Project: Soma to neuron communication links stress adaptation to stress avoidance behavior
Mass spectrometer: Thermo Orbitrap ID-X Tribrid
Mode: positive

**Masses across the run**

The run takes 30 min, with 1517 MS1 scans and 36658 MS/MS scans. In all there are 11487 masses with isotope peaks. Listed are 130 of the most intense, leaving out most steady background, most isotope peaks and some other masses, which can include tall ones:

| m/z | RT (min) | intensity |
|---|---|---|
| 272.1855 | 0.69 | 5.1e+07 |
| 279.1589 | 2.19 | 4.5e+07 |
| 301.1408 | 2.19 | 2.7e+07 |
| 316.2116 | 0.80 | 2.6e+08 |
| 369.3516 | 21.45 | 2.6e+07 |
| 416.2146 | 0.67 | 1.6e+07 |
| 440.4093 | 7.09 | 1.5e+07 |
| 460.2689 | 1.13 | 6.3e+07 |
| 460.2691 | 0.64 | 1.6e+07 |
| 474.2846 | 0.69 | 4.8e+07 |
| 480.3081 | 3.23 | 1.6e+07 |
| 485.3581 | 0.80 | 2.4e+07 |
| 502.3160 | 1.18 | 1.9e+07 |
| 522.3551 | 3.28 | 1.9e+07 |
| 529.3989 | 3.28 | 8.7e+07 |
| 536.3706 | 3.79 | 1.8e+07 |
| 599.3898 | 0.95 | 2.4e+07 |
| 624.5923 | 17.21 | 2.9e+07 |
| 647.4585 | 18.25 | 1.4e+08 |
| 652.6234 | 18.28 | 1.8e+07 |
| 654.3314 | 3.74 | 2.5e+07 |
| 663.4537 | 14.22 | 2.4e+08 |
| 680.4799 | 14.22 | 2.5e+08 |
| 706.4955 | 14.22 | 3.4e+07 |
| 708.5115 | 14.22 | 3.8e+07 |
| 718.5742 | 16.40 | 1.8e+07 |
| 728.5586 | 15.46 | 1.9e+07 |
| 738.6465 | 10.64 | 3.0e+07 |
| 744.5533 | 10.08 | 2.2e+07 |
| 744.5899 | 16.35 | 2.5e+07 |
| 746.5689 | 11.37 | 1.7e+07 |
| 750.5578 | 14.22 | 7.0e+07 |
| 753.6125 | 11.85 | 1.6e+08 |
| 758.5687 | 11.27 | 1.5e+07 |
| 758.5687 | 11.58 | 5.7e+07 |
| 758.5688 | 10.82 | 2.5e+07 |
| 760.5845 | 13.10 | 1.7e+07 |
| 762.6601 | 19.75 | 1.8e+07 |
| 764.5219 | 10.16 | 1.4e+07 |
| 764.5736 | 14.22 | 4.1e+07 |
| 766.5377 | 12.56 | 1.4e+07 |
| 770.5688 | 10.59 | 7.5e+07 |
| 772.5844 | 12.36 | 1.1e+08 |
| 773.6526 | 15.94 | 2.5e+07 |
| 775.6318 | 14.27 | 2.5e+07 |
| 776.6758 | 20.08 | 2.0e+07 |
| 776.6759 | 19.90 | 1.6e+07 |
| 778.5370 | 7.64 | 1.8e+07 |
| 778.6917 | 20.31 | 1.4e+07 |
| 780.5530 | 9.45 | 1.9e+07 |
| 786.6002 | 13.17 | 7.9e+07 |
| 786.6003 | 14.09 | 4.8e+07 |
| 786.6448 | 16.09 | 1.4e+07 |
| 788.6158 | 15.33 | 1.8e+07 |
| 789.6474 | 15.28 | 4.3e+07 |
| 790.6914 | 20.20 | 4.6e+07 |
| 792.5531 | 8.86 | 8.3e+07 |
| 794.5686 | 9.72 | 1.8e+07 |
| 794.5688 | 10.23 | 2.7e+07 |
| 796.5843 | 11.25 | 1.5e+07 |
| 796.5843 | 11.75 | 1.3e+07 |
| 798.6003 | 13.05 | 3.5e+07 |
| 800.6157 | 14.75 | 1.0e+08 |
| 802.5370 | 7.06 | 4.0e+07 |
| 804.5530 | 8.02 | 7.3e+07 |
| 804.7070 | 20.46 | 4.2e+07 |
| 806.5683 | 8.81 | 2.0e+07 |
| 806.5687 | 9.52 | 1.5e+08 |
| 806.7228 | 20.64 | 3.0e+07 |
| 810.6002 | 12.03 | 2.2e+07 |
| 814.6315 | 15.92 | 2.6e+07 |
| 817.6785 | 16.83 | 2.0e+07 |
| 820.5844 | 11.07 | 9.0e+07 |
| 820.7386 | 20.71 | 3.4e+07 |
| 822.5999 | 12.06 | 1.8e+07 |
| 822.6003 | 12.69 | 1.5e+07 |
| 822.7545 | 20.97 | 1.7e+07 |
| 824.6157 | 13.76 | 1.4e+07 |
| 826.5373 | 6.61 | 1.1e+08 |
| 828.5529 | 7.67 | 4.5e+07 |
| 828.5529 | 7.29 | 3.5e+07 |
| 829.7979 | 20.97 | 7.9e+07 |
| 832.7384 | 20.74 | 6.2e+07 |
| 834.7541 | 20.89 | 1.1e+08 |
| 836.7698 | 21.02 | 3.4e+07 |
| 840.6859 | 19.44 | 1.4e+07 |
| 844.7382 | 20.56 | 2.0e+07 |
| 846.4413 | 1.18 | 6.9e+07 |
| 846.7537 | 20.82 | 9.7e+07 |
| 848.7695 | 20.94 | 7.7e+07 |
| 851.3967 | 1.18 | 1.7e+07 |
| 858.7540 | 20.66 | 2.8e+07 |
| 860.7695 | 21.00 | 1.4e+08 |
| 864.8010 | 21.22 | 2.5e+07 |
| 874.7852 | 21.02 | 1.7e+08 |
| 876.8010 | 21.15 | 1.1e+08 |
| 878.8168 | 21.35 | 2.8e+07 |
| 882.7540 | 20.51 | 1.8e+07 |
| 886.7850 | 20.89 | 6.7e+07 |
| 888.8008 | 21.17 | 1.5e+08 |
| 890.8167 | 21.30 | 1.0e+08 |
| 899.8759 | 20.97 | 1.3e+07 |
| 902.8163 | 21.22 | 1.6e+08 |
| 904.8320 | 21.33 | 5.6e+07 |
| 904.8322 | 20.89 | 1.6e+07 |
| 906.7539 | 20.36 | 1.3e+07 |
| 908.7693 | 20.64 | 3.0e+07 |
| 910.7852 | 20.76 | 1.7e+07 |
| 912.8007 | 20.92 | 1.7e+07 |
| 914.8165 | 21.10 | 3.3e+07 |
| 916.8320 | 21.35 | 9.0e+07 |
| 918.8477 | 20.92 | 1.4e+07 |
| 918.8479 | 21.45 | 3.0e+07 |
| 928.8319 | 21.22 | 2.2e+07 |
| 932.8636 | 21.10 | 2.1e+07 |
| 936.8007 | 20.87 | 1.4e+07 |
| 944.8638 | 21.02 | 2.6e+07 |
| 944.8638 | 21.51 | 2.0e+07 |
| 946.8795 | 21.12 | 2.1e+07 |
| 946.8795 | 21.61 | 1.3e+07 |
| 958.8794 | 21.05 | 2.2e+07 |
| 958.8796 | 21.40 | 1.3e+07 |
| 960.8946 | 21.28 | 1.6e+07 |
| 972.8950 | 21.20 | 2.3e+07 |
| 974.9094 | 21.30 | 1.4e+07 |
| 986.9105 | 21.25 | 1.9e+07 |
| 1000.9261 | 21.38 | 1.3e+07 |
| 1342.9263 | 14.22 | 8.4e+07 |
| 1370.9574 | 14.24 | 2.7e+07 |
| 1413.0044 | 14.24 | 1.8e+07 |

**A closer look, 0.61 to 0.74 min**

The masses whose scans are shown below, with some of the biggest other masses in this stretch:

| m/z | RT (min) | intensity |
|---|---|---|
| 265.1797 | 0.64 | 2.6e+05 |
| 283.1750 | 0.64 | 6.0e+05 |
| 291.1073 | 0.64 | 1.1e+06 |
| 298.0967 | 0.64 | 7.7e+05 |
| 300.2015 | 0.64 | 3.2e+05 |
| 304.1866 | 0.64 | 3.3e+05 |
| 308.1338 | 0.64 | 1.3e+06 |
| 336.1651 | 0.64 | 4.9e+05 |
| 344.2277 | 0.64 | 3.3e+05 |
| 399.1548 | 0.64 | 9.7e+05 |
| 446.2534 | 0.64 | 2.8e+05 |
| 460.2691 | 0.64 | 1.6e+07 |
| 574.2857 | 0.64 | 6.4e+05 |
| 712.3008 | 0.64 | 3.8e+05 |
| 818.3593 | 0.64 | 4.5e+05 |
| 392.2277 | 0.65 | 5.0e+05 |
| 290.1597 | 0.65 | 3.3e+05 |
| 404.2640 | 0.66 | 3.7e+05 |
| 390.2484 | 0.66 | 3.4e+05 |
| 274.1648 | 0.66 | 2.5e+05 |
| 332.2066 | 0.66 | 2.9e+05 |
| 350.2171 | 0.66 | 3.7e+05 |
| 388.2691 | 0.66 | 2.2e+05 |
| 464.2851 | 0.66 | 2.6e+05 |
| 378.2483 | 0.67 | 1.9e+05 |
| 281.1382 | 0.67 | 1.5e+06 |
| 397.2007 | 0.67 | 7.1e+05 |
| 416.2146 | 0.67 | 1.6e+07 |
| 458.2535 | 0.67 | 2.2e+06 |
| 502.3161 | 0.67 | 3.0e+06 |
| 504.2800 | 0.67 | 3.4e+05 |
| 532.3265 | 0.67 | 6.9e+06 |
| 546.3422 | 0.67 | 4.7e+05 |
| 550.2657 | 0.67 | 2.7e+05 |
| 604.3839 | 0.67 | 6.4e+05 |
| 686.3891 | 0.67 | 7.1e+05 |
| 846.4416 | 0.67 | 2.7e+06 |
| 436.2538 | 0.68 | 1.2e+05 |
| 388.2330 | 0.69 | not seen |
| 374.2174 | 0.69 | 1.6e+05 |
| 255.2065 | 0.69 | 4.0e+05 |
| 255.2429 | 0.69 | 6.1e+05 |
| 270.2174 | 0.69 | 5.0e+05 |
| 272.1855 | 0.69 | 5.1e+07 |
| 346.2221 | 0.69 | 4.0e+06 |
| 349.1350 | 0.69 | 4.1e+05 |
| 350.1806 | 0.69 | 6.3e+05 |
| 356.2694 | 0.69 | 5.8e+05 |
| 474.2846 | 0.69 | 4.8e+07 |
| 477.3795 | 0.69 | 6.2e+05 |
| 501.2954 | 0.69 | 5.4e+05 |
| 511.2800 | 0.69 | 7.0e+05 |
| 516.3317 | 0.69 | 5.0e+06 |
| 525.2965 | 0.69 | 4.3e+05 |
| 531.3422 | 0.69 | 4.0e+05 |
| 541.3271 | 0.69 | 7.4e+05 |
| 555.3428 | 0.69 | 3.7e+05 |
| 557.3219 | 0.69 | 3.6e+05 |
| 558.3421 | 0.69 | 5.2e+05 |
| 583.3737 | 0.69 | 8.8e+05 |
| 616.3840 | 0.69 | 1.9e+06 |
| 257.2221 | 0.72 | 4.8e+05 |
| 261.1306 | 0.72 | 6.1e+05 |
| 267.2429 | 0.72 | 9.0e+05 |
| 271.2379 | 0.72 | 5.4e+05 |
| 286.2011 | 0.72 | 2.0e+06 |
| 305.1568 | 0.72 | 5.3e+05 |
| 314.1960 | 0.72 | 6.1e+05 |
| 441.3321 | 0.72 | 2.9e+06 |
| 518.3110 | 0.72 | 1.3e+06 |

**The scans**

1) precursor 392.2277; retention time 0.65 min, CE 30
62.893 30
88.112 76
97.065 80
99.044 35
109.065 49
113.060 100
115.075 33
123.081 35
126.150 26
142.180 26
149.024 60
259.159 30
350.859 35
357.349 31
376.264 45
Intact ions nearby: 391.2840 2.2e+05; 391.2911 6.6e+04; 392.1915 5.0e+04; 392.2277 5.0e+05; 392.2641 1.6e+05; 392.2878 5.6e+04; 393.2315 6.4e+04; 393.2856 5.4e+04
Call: The ion is C18H34NO8+. A better scan would help confirm this.
Fragment ions: 149.024 = C8H5O3+ | 123.081 = C8H11O+ | 115.075 = C6H11O2+ | 113.060 = C6H9O2+ | 109.065 = C7H9O+ | 99.044 = C5H7O2+ | 97.065 = C6H9O+

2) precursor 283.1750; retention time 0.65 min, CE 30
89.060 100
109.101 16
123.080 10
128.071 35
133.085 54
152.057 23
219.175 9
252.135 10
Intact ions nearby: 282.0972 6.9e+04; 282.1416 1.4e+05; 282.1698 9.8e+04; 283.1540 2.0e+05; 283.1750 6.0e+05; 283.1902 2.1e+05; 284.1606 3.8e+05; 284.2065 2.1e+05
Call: [M+H]+ of C12H26O7; best candidate, uncertain: Hexaethylene glycol, OCCOCCOCCOCCOCCOCCO. Class: Organooxygen compounds.
Fragment ions: 133.085 = C6H13O3+ | 123.080 = C8H11O+ | 109.101 = C8H13+ | 89.060 = C4H9O2+
Structure candidates for C12H26O7 [M+H]+, most likely first: Hexaethylene glycol, OCCOCCOCCOCCOCCOCCO 0.64 | none of these 0.36

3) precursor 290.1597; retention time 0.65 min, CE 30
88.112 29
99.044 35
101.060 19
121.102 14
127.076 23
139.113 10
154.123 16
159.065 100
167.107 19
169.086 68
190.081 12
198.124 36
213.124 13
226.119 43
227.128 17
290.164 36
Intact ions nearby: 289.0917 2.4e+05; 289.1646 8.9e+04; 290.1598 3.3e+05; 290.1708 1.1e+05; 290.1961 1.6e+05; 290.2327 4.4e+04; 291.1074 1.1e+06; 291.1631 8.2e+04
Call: Tentative composition C13H24NO6+.
Fragment ions: 227.128 = C12H19O4+ | 226.119 = C12H18O4+• | 169.086 = C9H13O3+ | 159.065 = C7H11O4+ | 154.123 = C9H16NO+ | 127.076 = C7H11O2+ | 101.060 = C5H9O2+ | 99.044 = C5H7O2+ | 88.112 = C5H14N+

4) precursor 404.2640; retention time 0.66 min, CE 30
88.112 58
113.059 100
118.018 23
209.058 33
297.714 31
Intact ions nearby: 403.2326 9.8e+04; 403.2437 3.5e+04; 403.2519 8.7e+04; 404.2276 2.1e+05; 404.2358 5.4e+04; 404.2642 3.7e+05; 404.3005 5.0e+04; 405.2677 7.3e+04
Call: Tentative composition C20H38NO7+. A better scan would help confirm this.
Fragment ions: 113.059 = C6H9O2+ | 88.112 = C5H14N+

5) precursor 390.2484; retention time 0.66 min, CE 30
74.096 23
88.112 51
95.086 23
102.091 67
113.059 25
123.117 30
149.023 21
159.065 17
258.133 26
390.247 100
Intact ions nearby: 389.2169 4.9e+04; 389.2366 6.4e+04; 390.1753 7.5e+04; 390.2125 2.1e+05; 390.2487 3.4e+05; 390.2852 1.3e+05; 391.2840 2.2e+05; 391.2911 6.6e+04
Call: Tentative composition C19H36NO7+. The spectrum may be mixed.
Fragment ions: 390.247 = precursor | 258.133 = C12H20NO5+ | 159.065 = C7H11O4+ | 149.023 = C8H5O3+ | 123.117 = C9H15+ | 113.059 = C6H9O2+ | 102.091 = C5H12NO+ | 95.086 = C7H11+ | 88.112 = C5H14N+ | 74.096 = C4H12N+

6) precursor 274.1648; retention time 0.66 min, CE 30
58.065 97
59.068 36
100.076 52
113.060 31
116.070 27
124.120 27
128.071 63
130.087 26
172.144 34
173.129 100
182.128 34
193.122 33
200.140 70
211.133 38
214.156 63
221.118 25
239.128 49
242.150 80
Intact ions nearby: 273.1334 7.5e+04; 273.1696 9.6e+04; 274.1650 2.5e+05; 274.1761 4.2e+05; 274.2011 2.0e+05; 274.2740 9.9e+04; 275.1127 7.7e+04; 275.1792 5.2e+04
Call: The ion is C13H24NO5+. A better scan would help confirm this. The spectrum may be mixed.
Fragment ions: 239.128 = C13H19O4+ | 221.118 = C13H17O3+ | 211.133 = C12H19O3+ | 193.122 = C12H17O2+ | 113.060 = C6H9O2+

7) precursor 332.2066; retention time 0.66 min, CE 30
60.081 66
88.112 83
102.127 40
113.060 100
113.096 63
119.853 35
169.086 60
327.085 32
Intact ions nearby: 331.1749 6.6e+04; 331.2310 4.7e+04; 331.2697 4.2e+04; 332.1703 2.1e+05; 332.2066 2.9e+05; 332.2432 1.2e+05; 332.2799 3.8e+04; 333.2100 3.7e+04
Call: Tentative composition C16H30NO6+. A better scan would help confirm this. The spectrum may be mixed.
Fragment ions: 169.086 = C9H13O3+ | 113.096 = C7H13O+ | 113.060 = C6H9O2+ | 102.127 = C6H16N+ | 88.112 = C5H14N+ | 60.081 = C3H10N+

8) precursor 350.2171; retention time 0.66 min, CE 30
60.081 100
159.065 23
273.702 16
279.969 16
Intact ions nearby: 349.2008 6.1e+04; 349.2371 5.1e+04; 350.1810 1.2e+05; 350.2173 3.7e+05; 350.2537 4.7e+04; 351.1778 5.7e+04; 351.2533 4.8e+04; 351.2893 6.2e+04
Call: Tentative composition C16H32NO7+. A better scan would help confirm this.
Fragment ions: 159.065 = C7H11O4+ | 60.081 = C3H10N+

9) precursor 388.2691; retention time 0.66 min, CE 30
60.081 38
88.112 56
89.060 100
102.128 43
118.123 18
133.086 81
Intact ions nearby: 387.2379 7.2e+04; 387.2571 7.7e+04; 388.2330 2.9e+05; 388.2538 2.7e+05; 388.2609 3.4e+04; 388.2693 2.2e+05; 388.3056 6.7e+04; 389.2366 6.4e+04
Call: Tentative composition C20H38NO6+. A better scan would help confirm this. The spectrum may be mixed.
Fragment ions: 133.086 = C6H13O3+ | 118.123 = C6H16NO+ | 102.128 = C6H16N+ | 89.060 = C4H9O2+ | 88.112 = C5H14N+ | 60.081 = C3H10N+

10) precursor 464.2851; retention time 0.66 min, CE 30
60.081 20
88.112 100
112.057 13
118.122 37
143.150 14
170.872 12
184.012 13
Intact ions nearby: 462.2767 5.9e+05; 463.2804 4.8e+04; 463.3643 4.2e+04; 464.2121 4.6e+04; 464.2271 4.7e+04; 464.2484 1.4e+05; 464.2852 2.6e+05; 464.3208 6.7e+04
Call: Tentative composition C22H42NO9+. A better scan would help confirm this. The spectrum may be mixed.

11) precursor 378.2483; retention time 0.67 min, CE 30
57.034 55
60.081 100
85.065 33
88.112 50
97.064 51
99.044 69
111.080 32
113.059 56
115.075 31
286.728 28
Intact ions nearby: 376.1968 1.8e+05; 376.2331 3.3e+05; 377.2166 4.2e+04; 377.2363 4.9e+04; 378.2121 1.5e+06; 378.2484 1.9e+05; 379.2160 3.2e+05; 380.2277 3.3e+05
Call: Tentative composition C18H36NO7+. A better scan would help confirm this. The spectrum may be mixed.
Fragment ions: 115.075 = C6H11O2+ | 113.059 = C6H9O2+ | 111.080 = C7H11O+ | 99.044 = C5H7O2+ | 97.064 = C6H9O+ | 88.112 = C5H14N+ | 85.065 = C5H9O+ | 60.081 = C3H10N+ | 57.034 = C3H5O+

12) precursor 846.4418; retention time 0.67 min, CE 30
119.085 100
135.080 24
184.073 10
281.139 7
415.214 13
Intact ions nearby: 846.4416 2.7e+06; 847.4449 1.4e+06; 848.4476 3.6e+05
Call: By mass alone: 135.080 C9H11O+, 119.085 C9H11+. No confident formula. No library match.

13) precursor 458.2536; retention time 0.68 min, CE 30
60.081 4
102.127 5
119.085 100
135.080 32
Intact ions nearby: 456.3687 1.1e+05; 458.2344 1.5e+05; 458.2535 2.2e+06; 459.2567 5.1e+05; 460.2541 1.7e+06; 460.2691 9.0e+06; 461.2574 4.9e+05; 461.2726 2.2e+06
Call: Tentative formulas, best first: C26H36NO6+ 0.89. Assuming C26H36NO6+: assigned product ions: 135.080 C9H11O+, 119.085 C9H11+, 102.127 C6H16N+, 60.081 C3H10N+. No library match.

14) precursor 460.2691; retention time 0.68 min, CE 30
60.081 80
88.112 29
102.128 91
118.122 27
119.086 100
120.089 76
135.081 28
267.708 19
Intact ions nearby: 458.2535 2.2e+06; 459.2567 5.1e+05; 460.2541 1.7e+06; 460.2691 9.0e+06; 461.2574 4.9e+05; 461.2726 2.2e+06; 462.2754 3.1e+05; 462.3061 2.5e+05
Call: By mass alone: 135.081 C9H11O+, 119.086 C9H11+, 118.122 C6H16NO+, 102.128 C6H16N+, 88.112 C5H14N+, 60.081 C3H10N+. No confident formula. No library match.

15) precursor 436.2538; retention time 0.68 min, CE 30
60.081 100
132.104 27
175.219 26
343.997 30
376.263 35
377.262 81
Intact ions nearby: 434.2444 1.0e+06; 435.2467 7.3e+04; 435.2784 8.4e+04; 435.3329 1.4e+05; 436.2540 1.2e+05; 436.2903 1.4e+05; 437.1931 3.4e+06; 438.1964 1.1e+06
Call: Tentative composition C20H38NO9+. A better scan would help confirm this. Some main peaks are unassigned, so the spectrum may be mixed. The spectrum may be mixed.

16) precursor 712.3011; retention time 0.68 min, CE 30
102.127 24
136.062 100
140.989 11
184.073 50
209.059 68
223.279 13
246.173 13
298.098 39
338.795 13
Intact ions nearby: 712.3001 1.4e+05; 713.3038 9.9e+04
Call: By mass alone: 136.062 C5H6N5+, 102.127 C6H16N+. Commonly read as 136.062 (protonated adenine), though other structures fit. No confident formula. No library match.

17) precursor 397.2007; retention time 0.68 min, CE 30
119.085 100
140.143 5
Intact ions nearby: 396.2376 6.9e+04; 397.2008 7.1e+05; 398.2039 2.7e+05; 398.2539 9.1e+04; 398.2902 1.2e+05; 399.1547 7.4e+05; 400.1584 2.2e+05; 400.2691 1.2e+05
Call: The ion is C24H29O5+. A better scan would help confirm this.
Fragment ions: 119.085 = C9H11+
Structure candidates for C24H30O6 [M+H-H2O]+, most likely first: Dimethyldibenzylidene sorbitol, Cc1ccc(C2OC3COC(c4ccc(C)c(C)c4)OC3C(C(O)CO)O2)cc1C 0.17 | Cc1ccc(C)c(C2OC3COC(c4cc(C)ccc4C)OC3C(C(O)CO)O2)c1 0.06 | none of these 0.77

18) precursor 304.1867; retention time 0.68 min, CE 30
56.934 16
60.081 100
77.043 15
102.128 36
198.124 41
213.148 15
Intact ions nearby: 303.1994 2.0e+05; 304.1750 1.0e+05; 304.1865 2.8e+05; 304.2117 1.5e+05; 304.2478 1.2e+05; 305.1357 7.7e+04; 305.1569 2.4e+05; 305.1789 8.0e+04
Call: Tentative formulas, best first: C13H26N3O5+ 0.60. The first would be C13H25N3O5 as [M+H]+. Assuming C13H26N3O5+: fragments: 213.148 C12H21O3+, 102.128 C6H16N+, 60.081 C3H10N+. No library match. The spectrum may be mixed.

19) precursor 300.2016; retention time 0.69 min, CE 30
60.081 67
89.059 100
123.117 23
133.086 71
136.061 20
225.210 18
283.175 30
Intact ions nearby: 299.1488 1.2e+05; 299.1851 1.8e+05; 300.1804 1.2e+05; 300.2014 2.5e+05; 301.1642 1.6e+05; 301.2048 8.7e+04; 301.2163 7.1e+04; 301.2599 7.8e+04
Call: Appears at about the same time as scan 2, and the two masses fit one molecule, C12H26O7, as [M+H]+ there and [M+NH4]+ here. From this scan alone: Precursor loses NH3 to 283.175. By mass alone: 89.059 C4H9O2+, 60.081 C3H10N+. Commonly read as 89.059 (polyethylene glycol unit), though other structures fit. No confident formula. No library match.

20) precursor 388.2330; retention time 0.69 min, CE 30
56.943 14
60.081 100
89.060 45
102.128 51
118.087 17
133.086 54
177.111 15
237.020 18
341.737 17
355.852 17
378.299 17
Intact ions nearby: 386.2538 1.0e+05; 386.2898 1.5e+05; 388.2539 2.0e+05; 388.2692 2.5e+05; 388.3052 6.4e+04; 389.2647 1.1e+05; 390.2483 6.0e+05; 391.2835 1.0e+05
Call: Tentative composition C19H34NO7+.
Fragment ions: 177.111 = C8H17O4+ | 133.086 = C6H13O3+ | 118.087 = C5H12NO2+ | 102.128 = C6H16N+ | 89.060 = C4H9O2+ | 60.081 = C3H10N+

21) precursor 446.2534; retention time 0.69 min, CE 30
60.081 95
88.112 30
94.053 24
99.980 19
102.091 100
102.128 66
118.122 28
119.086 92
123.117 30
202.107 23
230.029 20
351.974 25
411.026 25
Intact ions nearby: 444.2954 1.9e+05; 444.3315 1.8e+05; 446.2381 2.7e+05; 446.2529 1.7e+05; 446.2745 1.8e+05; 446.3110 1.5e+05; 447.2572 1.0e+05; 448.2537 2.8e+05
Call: The ion is C25H36NO6+. A better scan would help confirm this. The spectrum may be mixed.
Fragment ions: 202.107 = C9H16NO4+ | 123.117 = C9H15+ | 119.086 = C9H11+

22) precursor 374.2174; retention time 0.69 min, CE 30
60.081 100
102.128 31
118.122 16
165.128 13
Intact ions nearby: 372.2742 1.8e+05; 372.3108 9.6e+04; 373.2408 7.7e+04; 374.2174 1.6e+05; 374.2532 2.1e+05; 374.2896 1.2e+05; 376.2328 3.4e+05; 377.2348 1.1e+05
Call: Tentative composition C18H32NO7+. A better scan would help confirm this. The spectrum may be mixed.
Fragment ions: 165.128 = C11H17O+ | 118.122 = C6H16NO+ | 102.128 = C6H16N+ | 60.081 = C3H10N+

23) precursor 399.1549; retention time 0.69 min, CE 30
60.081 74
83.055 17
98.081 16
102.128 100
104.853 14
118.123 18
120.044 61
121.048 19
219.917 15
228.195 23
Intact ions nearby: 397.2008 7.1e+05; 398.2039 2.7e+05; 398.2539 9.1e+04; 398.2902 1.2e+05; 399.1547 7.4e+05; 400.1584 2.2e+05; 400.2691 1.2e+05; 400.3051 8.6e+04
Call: The ion is C21H23N2O6+. A better scan would help confirm this.

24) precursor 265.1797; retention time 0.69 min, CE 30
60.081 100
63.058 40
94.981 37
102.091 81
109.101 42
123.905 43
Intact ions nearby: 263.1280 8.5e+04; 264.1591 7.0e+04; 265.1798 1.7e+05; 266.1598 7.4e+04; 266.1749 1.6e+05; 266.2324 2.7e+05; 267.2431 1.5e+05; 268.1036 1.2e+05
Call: The ion is C16H25O3+. A better scan would help confirm this.

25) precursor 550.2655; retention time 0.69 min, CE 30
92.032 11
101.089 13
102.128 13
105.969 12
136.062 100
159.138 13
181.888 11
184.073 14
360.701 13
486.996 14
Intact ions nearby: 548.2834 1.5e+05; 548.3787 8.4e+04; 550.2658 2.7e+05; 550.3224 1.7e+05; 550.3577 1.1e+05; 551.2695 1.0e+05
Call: By mass alone: 159.138 C9H19O2+, 136.062 C5H6N5+, 102.128 C6H16N+. Commonly read as 136.062 (protonated adenine), though other structures fit. Tentative formulas, best first: C29H36N5O6+ 0.09. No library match. The spectrum may be mixed.

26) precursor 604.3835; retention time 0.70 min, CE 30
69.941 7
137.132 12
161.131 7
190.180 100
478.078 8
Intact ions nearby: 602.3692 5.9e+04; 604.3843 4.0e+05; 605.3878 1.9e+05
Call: By mass alone: 137.132 C10H17+. Tentative formulas, best first: C34H54NO8+ 0.45. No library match.

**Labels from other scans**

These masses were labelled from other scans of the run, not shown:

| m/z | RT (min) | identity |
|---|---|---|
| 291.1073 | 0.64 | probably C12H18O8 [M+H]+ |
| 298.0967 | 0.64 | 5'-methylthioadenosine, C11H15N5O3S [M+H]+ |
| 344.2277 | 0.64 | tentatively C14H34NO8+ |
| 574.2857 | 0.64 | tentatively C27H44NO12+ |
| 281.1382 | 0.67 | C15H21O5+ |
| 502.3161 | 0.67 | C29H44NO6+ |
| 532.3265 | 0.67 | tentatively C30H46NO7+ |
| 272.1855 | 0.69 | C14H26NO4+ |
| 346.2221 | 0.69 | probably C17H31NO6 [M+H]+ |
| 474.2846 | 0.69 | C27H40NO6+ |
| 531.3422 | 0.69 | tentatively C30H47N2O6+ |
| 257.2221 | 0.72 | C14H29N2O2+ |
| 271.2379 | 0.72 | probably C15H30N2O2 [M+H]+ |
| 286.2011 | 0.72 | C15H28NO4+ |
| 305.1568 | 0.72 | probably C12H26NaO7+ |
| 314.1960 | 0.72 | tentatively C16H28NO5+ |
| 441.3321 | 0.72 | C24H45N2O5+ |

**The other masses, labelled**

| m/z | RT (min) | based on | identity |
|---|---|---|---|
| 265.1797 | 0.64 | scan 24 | probably C16H25O3+ |
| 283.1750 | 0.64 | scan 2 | tentatively Hexaethylene glycol, C12H26O7 [M+H]+, usually a lab contaminant |
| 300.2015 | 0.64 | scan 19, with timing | probably [M+NH4]+ of the molecule that gives 283.1750 (tentatively Hexaethylene glycol), usually a lab contaminant |
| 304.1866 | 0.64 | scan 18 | unassigned |
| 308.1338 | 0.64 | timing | probably [M+NH4]+ of the molecule that gives 291.1073 (C12H18O8) |
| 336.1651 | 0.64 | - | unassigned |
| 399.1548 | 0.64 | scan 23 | probably C21H23N2O6+ |
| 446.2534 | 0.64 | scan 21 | probably C25H36NO6+ (the spectrum may be mixed) |
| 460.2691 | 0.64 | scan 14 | unassigned |
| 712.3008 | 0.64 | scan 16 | unassigned |
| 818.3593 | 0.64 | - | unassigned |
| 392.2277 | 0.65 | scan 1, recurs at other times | probably C18H34NO8+ (perhaps background, or a peak's tail) |
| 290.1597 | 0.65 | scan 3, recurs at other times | tentatively C13H24NO6+ (perhaps background, or a peak's tail) |
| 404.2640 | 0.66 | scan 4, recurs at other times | tentatively C20H38NO7+ (perhaps background, or a peak's tail) |
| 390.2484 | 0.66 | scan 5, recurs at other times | tentatively C19H36NO7+ (the spectrum may be mixed) (perhaps background, or a peak's tail) |
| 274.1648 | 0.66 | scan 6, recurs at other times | probably C13H24NO5+ (the spectrum may be mixed) (perhaps background, or a peak's tail) |
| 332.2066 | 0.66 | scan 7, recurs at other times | tentatively C16H30NO6+ (the spectrum may be mixed) (perhaps background, or a peak's tail) |
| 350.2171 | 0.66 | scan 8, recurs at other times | tentatively C16H32NO7+ (perhaps background, or a peak's tail) |
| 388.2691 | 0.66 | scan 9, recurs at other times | tentatively C20H38NO6+ (the spectrum may be mixed) (perhaps background, or a peak's tail) |
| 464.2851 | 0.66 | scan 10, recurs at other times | tentatively C22H42NO9+ (the spectrum may be mixed) (perhaps background, or a peak's tail) |
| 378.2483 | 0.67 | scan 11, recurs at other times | tentatively C18H36NO7+ (the spectrum may be mixed) (perhaps background, or a peak's tail) |
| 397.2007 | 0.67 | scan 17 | probably C24H29O5+ |
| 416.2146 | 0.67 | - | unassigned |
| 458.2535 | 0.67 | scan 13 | unassigned |
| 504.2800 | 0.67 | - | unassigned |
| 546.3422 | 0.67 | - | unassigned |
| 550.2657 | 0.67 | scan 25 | unassigned |
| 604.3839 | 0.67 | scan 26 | unassigned |
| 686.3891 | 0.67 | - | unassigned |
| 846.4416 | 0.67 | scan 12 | unassigned |
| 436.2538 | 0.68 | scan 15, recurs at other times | tentatively C20H38NO9+ (the spectrum may be mixed) (perhaps background, or a peak's tail) |
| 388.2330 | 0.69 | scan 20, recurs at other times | tentatively C19H34NO7+ (not in the survey scan, so doubtful) (perhaps background, or a peak's tail) |
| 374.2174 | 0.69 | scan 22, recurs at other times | tentatively C18H32NO7+ (the spectrum may be mixed) (perhaps background, or a peak's tail) |
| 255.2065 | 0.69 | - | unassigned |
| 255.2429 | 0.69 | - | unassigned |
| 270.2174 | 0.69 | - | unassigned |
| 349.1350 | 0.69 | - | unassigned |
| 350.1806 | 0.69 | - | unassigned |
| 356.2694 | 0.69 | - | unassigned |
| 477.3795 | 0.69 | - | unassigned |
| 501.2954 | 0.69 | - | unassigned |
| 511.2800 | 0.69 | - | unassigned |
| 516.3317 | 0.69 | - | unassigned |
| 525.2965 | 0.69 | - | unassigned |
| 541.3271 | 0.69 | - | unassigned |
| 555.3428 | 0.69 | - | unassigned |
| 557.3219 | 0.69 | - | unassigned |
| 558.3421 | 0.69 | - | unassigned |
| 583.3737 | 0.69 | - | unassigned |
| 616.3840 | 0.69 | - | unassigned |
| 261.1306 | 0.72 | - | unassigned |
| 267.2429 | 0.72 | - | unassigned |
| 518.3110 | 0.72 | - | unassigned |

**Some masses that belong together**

- At 0.64 min, 2 masses probably come from one molecule, tentatively Hexaethylene glycol (C12H26O7), usually a lab contaminant: 283.1750 [M+H]+ and 300.2015 [M+NH4]+.
- At 0.64 min, 2 masses probably come from one molecule, C12H18O8: 291.1073 [M+H]+ and 308.1338 [M+NH4]+.